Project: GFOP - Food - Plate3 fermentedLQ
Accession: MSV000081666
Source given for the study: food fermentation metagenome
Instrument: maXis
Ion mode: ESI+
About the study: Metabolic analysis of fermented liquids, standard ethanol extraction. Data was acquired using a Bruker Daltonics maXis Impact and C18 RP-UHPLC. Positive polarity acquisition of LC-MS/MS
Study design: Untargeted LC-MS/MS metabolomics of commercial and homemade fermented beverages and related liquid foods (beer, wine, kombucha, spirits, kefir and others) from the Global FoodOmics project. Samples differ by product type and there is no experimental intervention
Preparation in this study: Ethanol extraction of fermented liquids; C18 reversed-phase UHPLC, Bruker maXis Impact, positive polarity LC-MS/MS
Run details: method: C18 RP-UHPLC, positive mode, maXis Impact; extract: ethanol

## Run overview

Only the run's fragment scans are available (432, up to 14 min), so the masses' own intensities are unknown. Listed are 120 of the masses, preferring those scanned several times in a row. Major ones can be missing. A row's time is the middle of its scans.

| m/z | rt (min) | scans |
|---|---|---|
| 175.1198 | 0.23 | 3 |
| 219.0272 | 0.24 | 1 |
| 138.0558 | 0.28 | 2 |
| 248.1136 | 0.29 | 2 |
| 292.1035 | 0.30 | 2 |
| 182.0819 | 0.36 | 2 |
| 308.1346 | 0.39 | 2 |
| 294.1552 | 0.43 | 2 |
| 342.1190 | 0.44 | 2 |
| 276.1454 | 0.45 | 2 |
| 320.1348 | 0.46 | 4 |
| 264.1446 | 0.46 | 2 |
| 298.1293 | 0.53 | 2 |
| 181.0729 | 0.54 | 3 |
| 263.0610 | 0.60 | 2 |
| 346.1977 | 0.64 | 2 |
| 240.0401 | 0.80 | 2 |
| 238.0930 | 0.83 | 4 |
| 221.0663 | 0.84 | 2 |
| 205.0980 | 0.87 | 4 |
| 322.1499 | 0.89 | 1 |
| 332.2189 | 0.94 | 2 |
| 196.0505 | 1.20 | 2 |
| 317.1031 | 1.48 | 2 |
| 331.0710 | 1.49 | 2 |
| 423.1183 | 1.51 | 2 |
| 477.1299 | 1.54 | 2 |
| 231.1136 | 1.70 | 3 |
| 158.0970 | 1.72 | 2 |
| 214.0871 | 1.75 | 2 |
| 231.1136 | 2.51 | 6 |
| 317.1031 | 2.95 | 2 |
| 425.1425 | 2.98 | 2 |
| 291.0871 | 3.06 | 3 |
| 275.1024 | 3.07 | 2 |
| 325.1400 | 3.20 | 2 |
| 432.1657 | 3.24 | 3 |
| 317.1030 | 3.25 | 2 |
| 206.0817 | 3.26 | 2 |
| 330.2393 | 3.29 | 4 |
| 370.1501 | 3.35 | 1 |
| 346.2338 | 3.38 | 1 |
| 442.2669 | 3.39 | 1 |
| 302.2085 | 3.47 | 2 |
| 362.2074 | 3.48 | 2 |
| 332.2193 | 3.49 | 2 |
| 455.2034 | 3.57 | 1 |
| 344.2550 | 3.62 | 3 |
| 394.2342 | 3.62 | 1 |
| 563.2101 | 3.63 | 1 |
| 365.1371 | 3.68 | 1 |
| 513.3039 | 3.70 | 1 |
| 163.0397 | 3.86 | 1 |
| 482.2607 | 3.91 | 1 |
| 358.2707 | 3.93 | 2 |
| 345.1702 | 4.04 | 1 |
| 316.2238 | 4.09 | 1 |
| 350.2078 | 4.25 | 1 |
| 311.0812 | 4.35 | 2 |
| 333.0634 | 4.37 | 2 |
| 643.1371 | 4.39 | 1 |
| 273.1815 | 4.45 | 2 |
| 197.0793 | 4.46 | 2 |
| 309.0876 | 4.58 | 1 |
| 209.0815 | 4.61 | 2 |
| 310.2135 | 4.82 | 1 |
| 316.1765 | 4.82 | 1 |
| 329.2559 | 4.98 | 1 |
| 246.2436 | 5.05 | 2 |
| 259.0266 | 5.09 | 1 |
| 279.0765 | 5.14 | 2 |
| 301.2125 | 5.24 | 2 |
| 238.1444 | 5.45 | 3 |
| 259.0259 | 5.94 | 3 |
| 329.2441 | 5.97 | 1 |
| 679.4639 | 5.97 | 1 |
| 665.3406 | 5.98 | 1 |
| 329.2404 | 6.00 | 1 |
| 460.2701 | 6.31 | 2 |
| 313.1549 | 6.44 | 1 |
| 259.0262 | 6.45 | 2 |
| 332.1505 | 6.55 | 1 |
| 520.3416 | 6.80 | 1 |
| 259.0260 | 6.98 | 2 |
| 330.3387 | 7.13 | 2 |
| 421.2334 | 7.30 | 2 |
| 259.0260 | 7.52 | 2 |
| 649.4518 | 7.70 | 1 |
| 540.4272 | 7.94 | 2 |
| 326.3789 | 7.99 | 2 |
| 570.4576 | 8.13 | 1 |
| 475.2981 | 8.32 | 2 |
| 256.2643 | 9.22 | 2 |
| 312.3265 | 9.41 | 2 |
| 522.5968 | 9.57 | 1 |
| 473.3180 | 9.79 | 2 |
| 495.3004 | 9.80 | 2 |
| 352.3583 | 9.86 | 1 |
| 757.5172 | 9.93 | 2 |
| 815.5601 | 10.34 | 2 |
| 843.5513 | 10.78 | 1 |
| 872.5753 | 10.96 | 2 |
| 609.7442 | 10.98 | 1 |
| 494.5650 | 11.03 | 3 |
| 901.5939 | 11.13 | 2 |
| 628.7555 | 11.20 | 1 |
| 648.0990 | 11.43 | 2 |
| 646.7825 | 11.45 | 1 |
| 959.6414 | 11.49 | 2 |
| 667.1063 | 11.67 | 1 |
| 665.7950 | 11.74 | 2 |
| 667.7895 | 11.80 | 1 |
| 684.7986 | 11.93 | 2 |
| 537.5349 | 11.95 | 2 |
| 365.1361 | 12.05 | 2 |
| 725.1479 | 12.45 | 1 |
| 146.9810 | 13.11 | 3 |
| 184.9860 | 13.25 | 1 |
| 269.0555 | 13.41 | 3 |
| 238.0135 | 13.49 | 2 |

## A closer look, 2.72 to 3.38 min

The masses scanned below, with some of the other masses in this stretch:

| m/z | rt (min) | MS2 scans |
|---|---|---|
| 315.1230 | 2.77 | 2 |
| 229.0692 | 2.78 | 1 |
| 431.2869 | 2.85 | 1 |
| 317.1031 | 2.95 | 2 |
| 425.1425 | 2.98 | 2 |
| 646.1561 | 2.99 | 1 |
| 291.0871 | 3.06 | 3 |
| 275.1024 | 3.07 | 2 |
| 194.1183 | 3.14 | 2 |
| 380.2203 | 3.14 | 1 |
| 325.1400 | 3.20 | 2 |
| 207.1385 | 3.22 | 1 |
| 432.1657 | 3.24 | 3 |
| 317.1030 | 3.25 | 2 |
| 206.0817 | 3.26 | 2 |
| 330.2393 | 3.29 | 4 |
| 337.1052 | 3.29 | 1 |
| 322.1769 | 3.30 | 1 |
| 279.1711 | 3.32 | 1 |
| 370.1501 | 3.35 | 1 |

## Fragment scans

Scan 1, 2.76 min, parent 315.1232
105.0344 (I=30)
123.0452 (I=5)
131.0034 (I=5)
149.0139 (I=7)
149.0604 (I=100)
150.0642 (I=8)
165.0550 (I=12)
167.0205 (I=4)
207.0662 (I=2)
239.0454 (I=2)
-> [M+H]+ of C18H18O5; probably Diethylene glycol dibenzoate, O=C(OCCOCCOC(=O)c1ccccc1)c1ccccc1 or a near isomer. Confidence 0.87.
Candidates for C18H18O5 [M+H]+, with the chance of each:
Diethylene glycol dibenzoate, O=C(OCCOCCOC(=O)c1ccccc1)c1ccccc1, p=41%
other, p=59%
Assigned peaks:
m/z 165.0550 C9H9O3+ (C9H10O2 lost)
m/z 149.0604 C9H9O2+ (C9H10O3 lost)
m/z 123.0452 C7H7O2+ (C11H12O3 lost)
m/z 105.0344 C7H5O+

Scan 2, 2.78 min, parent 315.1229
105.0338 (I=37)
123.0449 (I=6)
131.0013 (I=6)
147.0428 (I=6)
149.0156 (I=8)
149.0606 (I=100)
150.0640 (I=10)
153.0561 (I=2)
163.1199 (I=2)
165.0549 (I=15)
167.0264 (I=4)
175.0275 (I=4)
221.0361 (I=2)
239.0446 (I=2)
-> [M+H]+ of C18H18O5; probably Diethylene glycol dibenzoate, O=C(OCCOCCOC(=O)c1ccccc1)c1ccccc1 or a near isomer. Confidence 0.86.
Candidates for C18H18O5 [M+H]+, with the chance of each:
Diethylene glycol dibenzoate, O=C(OCCOCCOC(=O)c1ccccc1)c1ccccc1, p=41%
other, p=59%
Assigned peaks:
m/z 165.0549 C9H9O3+ (C9H10O2 lost)
m/z 149.0606 C9H9O2+ (C9H10O3 lost)
m/z 123.0449 C7H7O2+ (C11H12O3 lost)
m/z 105.0338 C7H5O+

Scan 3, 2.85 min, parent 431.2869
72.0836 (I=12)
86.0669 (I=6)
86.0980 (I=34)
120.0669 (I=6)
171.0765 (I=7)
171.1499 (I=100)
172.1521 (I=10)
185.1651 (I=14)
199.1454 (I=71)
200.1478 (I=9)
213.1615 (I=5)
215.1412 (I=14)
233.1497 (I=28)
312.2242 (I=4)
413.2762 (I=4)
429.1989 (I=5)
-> C20H39N4O6+; most likely C20H38N4O6 as [M+H]+. No structure assigned. Confidence 0.99.
Candidates for C20H38N4O6 [M+H]+, with the chance of each:
CC(C)CC(NC(=O)C(NC(=O)C(N)C(C)C)C(C)C)C(=O)NC(C(=O)O)C(C)O (in silico), p=8%
CCC(C)C(NC(=O)C(NC(=O)C(N)C(C)C)C(C)C)C(=O)NC(C(=O)O)C(C)O (in silico), p=5%
other, p=87%
Assigned peaks:
m/z 413.2762 C20H37N4O5+ (H2O lost)
m/z 233.1497 C10H21N2O4+ (C10H18N2O2 lost)
m/z 215.1412 C10H19N2O3+
m/z 213.1615 C11H21N2O2+
m/z 199.1454 C10H19N2O2+
m/z 185.1651 C10H21N2O+
m/z 171.1499 C9H19N2O+
m/z 171.0765 C7H11N2O3+
m/z 120.0669 C4H10NO3+

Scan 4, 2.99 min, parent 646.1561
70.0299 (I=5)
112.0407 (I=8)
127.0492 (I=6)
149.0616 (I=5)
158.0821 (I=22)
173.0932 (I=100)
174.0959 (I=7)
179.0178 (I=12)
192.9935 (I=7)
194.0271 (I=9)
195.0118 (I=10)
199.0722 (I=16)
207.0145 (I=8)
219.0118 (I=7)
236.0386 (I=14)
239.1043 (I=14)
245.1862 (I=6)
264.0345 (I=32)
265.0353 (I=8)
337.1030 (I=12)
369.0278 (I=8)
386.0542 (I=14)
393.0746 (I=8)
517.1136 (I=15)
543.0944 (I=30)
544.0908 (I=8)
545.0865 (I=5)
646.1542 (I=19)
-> Mass differences fit C5H7NO3 to 517.1136. Fragments with one fitting formula: 173.0932 C7H13N2O3+, 158.0821 C7H12NO3+, 112.0407 C5H6NO2+, 70.0299 C3H4NO+. Ranked ion formulas (unconfirmed): C25H32N3O15S+, score 0.14. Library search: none.

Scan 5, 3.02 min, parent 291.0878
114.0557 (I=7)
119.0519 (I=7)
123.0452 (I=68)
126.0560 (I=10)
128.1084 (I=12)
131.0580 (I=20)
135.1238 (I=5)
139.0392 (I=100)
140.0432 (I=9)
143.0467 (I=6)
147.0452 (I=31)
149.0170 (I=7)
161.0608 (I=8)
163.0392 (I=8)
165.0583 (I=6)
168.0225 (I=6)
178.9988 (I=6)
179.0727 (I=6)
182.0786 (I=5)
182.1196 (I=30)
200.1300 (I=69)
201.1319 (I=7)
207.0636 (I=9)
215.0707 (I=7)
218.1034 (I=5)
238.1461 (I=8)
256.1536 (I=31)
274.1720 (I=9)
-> Tentatively epicatechin, Oc1cc(O)c2c(c1)OC(c1ccc(O)c(O)c1)C(O)C2 (C15H14O6, [M+H]+). Confidence 0.58.
Candidates for C15H14O6 [M+H]+, with the chance of each:
epicatechin, Oc1cc(O)c2c(c1)OC(c1ccc(O)c(O)c1)C(O)C2, p=58%
3`,4,4`,5,7-Pentahydroxyflavan, Oc1cc(O)c2c(c1)OC(c1ccc(O)c(O)c1)CC2O, p=5%
other, p=37%
Assigned peaks:
m/z 215.0707 C13H11O3+ (C2H4O3 lost)
m/z 163.0392 C9H7O3+ (C6H8O3 lost)
m/z 161.0608 C10H9O2+ (C5H6O4 lost)
m/z 147.0452 C9H7O2+ (C6H8O4 lost)
m/z 139.0392 C7H7O3+ (C8H8O3 lost)
m/z 123.0452 C7H7O2+ (C8H8O4 lost)

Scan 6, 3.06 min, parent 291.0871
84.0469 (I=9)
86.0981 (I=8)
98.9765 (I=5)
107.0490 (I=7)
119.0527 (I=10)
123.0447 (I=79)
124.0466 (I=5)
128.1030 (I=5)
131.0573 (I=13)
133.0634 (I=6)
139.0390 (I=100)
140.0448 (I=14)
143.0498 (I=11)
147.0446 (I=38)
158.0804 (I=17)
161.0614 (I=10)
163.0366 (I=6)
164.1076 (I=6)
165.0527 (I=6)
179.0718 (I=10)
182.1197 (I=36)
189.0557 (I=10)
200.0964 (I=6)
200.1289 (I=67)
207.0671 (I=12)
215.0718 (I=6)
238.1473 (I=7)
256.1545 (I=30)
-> Tentatively epicatechin, Oc1cc(O)c2c(c1)OC(c1ccc(O)c(O)c1)C(O)C2 (C15H14O6, [M+H]+). Confidence 0.58. Likely class: Flavonoids.
Candidates for C15H14O6 [M+H]+, with the chance of each:
epicatechin, Oc1cc(O)c2c(c1)OC(c1ccc(O)c(O)c1)C(O)C2, p=58%
3`,4,4`,5,7-Pentahydroxyflavan, Oc1cc(O)c2c(c1)OC(c1ccc(O)c(O)c1)CC2O, p=5%
other, p=37%
Assigned peaks:
m/z 215.0718 C13H11O3+ (C2H4O3 lost)
m/z 207.0671 C11H11O4+ (C4H4O2 lost)
m/z 189.0557 C11H9O3+ (C4H6O3 lost)
m/z 179.0718 C10H11O3+ (C5H4O3 lost)
m/z 161.0614 C10H9O2+ (C5H6O4 lost)
m/z 147.0446 C9H7O2+ (C6H8O4 lost)
m/z 143.0498 C10H7O+ (C5H8O5 lost)
m/z 139.0390 C7H7O3+ (C8H8O3 lost)
m/z 123.0447 C7H7O2+ (C8H8O4 lost)
m/z 107.0490 C7H7O+ (C8H8O5 lost)

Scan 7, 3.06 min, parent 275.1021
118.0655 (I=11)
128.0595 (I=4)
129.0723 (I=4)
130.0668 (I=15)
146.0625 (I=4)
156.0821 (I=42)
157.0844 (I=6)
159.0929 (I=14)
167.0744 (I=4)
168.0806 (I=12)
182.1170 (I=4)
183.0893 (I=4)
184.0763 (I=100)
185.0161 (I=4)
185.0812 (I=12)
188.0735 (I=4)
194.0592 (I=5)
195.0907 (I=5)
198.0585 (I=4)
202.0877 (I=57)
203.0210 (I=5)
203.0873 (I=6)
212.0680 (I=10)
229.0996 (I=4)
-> Fragments with one fitting formula: 159.0929 C10H11N2+, 156.0821 C11H10N+, 130.0668 C9H8N+, 118.0655 C8H8N+. Ranked ion formulas (unconfirmed): C14H15N2O4+, score 0.48. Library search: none.

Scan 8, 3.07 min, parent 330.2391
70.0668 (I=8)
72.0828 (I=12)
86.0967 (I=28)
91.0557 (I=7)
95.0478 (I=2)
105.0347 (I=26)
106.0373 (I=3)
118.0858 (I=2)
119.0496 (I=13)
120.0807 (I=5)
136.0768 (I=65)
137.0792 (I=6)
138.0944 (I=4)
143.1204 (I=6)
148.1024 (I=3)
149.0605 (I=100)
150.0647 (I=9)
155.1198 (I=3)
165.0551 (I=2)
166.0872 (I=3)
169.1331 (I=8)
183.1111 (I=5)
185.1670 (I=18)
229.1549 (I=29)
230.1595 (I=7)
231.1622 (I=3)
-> Fragments with one fitting formula: 86.0967 C5H12N+. No confident formula. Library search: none.

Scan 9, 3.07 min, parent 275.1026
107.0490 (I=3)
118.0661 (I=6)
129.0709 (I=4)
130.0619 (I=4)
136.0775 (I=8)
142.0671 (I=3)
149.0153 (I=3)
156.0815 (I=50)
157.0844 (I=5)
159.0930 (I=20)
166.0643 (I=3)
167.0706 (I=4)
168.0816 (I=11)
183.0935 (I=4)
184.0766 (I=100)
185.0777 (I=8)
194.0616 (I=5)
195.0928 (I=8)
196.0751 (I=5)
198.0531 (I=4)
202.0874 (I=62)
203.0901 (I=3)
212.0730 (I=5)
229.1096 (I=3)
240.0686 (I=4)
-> Fragments with one fitting formula: 159.0930 C10H11N2+, 156.0815 C11H10N+, 118.0661 C8H8N+. Ranked ion formulas (unconfirmed): C14H15N2O4+, score 0.31. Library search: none.

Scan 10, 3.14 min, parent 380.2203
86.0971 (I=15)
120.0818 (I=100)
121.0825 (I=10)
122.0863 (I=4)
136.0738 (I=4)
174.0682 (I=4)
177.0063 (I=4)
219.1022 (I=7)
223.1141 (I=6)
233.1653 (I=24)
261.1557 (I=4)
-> C19H30N3O5+; most likely C19H29N3O5 as [M+H]+. No structure assigned. Confidence 0.96.
Candidates for C19H29N3O5 [M+H]+, with the chance of each:
Ile-Phe-Thr, CCC(C)C(N)C(=O)NC(Cc1ccccc1)C(=O)NC(C(=O)O)C(C)O, p=22%
Leu-Phe-Thr, CC(C)CC(N)C(=O)NC(Cc1ccccc1)C(=O)NC(C(=O)O)C(C)O, p=19%
other, p=59%
Assigned peaks:
m/z 233.1653 C14H21N2O+ (C5H9NO4 lost)
m/z 223.1141 C16H15O+
m/z 219.1022 C13H15O3+ (C6H15N3O2 lost)
m/z 120.0818 C8H10N+
m/z 86.0971 C5H12N+

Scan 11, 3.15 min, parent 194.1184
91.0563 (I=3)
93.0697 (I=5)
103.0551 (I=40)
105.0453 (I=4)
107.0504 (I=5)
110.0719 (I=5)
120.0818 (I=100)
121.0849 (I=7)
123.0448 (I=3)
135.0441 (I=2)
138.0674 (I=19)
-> Tentatively Ethyl L-phenylalanate, CCOC(=O)C(N)Cc1ccccc1 (C11H15NO2, [M+H]+). Confidence 0.62.
Candidates for C11H15NO2 [M+H]+, with the chance of each:
Ethyl L-phenylalanate, CCOC(=O)C(N)Cc1ccccc1, p=62%
other, p=38%
Assigned peaks:
m/z 138.0674 C8H10O2+•
m/z 120.0818 C8H10N+ (C3H6O2 lost)
m/z 107.0504 C7H7O+ (C4H9NO lost)
m/z 103.0551 C8H7+ (C3H9NO2 lost)
m/z 93.0697 C7H9+ (C4H7NO2 lost)

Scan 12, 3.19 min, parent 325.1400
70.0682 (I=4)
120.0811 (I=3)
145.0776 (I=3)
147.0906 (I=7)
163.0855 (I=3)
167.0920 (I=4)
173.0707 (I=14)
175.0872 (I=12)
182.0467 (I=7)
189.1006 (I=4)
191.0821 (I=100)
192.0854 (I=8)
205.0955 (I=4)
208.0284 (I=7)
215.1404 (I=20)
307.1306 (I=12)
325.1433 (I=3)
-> Likely Quinoxalinedione + 2Methyl +, Cc1cc2[nH]c(=O)c(=O)n(CC(O)C(O)C(O)CO)c2cc1C (C15H20N2O6, [M+H]+). Confidence 0.76.
Candidates for C15H20N2O6 [M+H]+, with the chance of each:
Quinoxalinedione + 2Methyl +, Cc1cc2[nH]c(=O)c(=O)n(CC(O)C(O)C(O)CO)c2cc1C, p=76%
Cc1cc2[nH]c(=O)c(=O)[nH]c2c(CC(O)C(O)C(O)CO)c1C, p=5%
other, p=19%
Assigned peaks:
m/z 325.1433 C15H21N2O6+ precursor
m/z 307.1306 C15H19N2O5+ (H2O lost)
m/z 191.0821 C10H11N2O2+ (C5H10O4 lost)
m/z 182.0467 C8H8NO4+ (C7H13NO2 lost)
m/z 175.0872 C10H11N2O+ (C5H10O5 lost)

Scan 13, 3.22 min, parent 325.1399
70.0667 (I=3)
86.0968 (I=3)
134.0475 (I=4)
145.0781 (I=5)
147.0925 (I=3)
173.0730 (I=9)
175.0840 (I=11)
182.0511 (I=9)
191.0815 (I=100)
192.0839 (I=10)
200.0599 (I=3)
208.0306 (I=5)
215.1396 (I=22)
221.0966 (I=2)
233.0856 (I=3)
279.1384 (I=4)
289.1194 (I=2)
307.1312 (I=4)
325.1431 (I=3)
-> Best ion formula, uncertain: C15H21N2O6+. The call may need more than this one scan.

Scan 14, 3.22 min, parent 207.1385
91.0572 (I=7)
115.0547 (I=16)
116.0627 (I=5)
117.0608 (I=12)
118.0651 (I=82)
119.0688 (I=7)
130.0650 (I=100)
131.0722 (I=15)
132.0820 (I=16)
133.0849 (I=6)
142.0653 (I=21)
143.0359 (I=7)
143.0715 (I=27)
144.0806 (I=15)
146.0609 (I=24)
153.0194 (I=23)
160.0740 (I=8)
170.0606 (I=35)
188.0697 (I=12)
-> Fragments with one fitting formula: 132.0820 C9H10N+. No confident formula. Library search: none.

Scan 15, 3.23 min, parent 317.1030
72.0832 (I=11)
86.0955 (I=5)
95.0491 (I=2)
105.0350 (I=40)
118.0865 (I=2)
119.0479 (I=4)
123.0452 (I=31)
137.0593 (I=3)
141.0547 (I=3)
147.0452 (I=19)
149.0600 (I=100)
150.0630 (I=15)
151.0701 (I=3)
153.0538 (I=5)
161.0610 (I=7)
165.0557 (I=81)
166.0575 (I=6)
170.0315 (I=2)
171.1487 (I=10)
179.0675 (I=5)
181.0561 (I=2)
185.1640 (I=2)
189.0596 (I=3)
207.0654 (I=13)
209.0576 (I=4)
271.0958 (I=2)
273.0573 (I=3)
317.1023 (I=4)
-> The ion is C17H17O6+. Confidence 0.98.
Assigned peaks:
m/z 317.1023 C17H17O6+ precursor
m/z 207.0654 C11H11O4+ (C6H6O2 lost)
m/z 165.0557 C9H9O3+ (C8H8O3 lost)
m/z 161.0610 C10H9O2+ (C7H8O4 lost)
m/z 149.0600 C9H9O2+ (C8H8O4 lost)
m/z 147.0452 C9H7O2+ (C8H10O4 lost)
m/z 123.0452 C7H7O2+ (C10H10O4 lost)
m/z 105.0350 C7H5O+

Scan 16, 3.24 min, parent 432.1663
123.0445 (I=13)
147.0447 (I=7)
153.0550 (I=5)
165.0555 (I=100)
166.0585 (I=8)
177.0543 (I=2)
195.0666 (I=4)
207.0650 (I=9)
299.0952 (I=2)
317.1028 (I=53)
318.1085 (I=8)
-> Best ion formula, uncertain: C22H26NO8+. Confidence 0.81.
Assigned peaks:
m/z 317.1028 C17H17O6+ (C5H9NO2 lost)
m/z 195.0666 C10H11O4+
m/z 165.0555 C9H9O3+
m/z 153.0550 C8H9O3+
m/z 147.0447 C9H7O2+
m/z 123.0445 C7H7O2+

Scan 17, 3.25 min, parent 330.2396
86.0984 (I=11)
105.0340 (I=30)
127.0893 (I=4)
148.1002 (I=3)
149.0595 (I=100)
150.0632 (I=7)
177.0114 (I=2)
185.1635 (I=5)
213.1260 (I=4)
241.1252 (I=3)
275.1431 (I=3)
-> C16H32N3O4+; most likely C16H31N3O4 as [M+H]+. No structure assigned. A better scan would help confirm this. Confidence 0.90.
Candidates for C16H31N3O4 [M+H]+, with the chance of each:
Val-Val-Ile, CCC(C)C(NC(=O)C(NC(=O)C(N)C(C)C)C(C)C)C(=O)O, p=6%
Val-Val-Leu, CC(C)CC(NC(=O)C(NC(=O)C(N)C(C)C)C(C)C)C(=O)O, p=4%
other, p=90%
Assigned peaks:
m/z 149.0595 C7H7N3O+•
m/z 105.0340 C7H5O+

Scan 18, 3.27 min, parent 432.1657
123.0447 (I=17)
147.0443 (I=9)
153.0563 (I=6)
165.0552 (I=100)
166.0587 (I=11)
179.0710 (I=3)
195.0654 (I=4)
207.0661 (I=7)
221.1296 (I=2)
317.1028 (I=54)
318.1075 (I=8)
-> Best ion formula, uncertain: C22H26NO8+. Confidence 0.81.
Assigned peaks:
m/z 317.1028 C17H17O6+ (C5H9NO2 lost)
m/z 207.0661 C11H11O4+
m/z 165.0552 C9H9O3+
m/z 153.0563 C8H9O3+
m/z 147.0443 C9H7O2+
m/z 123.0447 C7H7O2+

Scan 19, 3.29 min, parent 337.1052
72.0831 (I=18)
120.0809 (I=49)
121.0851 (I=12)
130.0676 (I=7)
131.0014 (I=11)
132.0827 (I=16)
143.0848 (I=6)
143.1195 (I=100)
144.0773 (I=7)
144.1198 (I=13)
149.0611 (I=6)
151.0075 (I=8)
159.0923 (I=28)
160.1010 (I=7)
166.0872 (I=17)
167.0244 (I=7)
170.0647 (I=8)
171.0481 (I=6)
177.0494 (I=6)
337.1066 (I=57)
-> Fragments with one fitting formula: 159.0923 C10H11N2+, 144.0773 C5H10N3O2+, 120.0809 C8H10N+. No confident formula. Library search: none.

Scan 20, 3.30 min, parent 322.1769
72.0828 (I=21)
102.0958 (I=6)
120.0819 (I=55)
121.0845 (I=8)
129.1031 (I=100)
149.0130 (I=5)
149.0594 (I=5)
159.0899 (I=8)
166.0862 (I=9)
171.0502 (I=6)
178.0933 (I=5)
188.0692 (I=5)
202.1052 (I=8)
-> C16H24N3O4+; most likely C16H23N3O4 as [M+H]+. No structure assigned. Confidence 0.96.
Assigned peaks:
m/z 129.1031 C6H13N2O+ (C10H11NO3 lost)
m/z 120.0819 C8H10N+

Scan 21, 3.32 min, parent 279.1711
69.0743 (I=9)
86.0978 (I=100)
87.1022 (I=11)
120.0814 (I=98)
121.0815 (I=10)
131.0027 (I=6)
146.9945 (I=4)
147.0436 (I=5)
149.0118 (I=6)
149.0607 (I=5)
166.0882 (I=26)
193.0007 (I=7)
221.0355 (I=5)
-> Tentatively H-Phe-Leu-OH, CC(C)CC(NC(=O)C(N)Cc1ccccc1)C(=O)O or a related isomer (C15H22N2O3, [M+H]+). A better scan would help confirm this. Confidence 0.51.
Assigned peaks:
m/z 149.0607 C9H9O2+ (C6H14N2O lost)
m/z 120.0814 C8H10N+ (C7H13NO3 lost)
m/z 86.0978 C5H12N+ (C10H11NO3 lost)

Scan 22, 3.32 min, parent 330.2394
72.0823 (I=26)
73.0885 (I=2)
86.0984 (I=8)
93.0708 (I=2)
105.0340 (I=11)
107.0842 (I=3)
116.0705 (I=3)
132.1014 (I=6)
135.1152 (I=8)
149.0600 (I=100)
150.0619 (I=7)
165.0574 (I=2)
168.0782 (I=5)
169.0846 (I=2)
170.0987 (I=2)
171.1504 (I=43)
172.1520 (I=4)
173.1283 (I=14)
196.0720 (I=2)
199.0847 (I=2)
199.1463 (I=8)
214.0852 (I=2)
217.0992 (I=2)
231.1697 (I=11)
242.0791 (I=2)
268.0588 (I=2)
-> C16H32N3O4+; most likely C16H31N3O4 as [M+H]+. No structure assigned. Confidence 0.93.
Candidates for C16H31N3O4 [M+H]+, with the chance of each:
Val-Val-Ile, CCC(C)C(NC(=O)C(NC(=O)C(N)C(C)C)C(C)C)C(=O)O, p=8%
Val-Val-Leu, CC(C)CC(NC(=O)C(NC(=O)C(N)C(C)C)C(C)C)C(=O)O, p=5%
other, p=87%
Assigned peaks:
m/z 199.1463 C10H19N2O2+ (C6H13NO2 lost)
m/z 171.1504 C9H19N2O+ (C7H13NO3 lost)
m/z 168.0782 C7H10N3O2+
m/z 149.0600 C9H9O2+
m/z 105.0340 C7H5O+

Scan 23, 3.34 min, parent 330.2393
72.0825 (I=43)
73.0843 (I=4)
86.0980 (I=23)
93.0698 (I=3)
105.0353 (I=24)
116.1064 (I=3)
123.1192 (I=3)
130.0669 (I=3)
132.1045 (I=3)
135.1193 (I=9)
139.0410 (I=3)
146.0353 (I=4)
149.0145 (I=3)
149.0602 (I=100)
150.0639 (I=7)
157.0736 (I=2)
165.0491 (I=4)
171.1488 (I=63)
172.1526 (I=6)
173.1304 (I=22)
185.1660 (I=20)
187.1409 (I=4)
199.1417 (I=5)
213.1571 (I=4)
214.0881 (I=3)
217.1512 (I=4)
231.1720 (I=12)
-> C16H32N3O4+; most likely C16H31N3O4 as [M+H]+. No structure assigned. A better scan would help confirm this. Confidence 0.90.
Candidates for C16H31N3O4 [M+H]+, with the chance of each:
Val-Val-Ile, CCC(C)C(NC(=O)C(NC(=O)C(N)C(C)C)C(C)C)C(=O)O, p=6%
Val-Val-Leu, CC(C)CC(NC(=O)C(NC(=O)C(N)C(C)C)C(C)C)C(=O)O, p=4%
other, p=90%
Assigned peaks:
m/z 231.1720 C11H23N2O3+ (C5H9NO lost)
m/z 185.1660 C10H21N2O+ (C6H11NO3 lost)
m/z 173.1304 C8H17N2O2+ (C8H15NO2 lost)
m/z 149.0602 C9H9O2+

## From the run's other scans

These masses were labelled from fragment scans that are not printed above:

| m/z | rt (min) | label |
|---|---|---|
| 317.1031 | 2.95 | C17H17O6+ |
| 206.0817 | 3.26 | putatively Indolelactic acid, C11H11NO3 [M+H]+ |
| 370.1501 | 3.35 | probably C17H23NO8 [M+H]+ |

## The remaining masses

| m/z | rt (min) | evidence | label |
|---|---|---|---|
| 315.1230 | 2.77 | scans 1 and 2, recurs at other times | likely Diethylene glycol dibenzoate or an isomer, C18H18O5 [M+H]+, usually a lab contaminant (perhaps background, or a peak's tail) |
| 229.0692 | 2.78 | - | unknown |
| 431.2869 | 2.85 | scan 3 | probably C20H38N4O6 [M+H]+ |
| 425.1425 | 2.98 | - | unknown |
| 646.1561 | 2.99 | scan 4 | unknown |
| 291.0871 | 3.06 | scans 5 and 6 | tentatively epicatechin, C15H14O6 [M+H]+ |
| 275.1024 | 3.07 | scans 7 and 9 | unknown |
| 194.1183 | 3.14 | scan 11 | tentatively Ethyl L-phenylalanate, C11H15NO2 [M+H]+ |
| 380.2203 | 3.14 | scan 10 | probably C19H29N3O5 [M+H]+ |
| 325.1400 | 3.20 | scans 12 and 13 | likely Quinoxalinedione + 2Methyl +, C15H20N2O6 [M+H]+ |
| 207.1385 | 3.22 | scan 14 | unknown |
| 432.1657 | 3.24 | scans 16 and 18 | tentatively C22H26NO8+ |
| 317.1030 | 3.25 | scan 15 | C17H17O6+ |
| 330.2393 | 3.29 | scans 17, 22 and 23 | probably C16H31N3O4 [M+H]+ |
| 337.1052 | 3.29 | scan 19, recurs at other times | unknown (perhaps background, or a peak's tail) |
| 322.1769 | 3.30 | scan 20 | probably C16H23N3O4 [M+H]+ |
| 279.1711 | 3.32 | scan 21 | tentatively H-Phe-Leu-OH or an isomer, C15H22N2O3 [M+H]+ |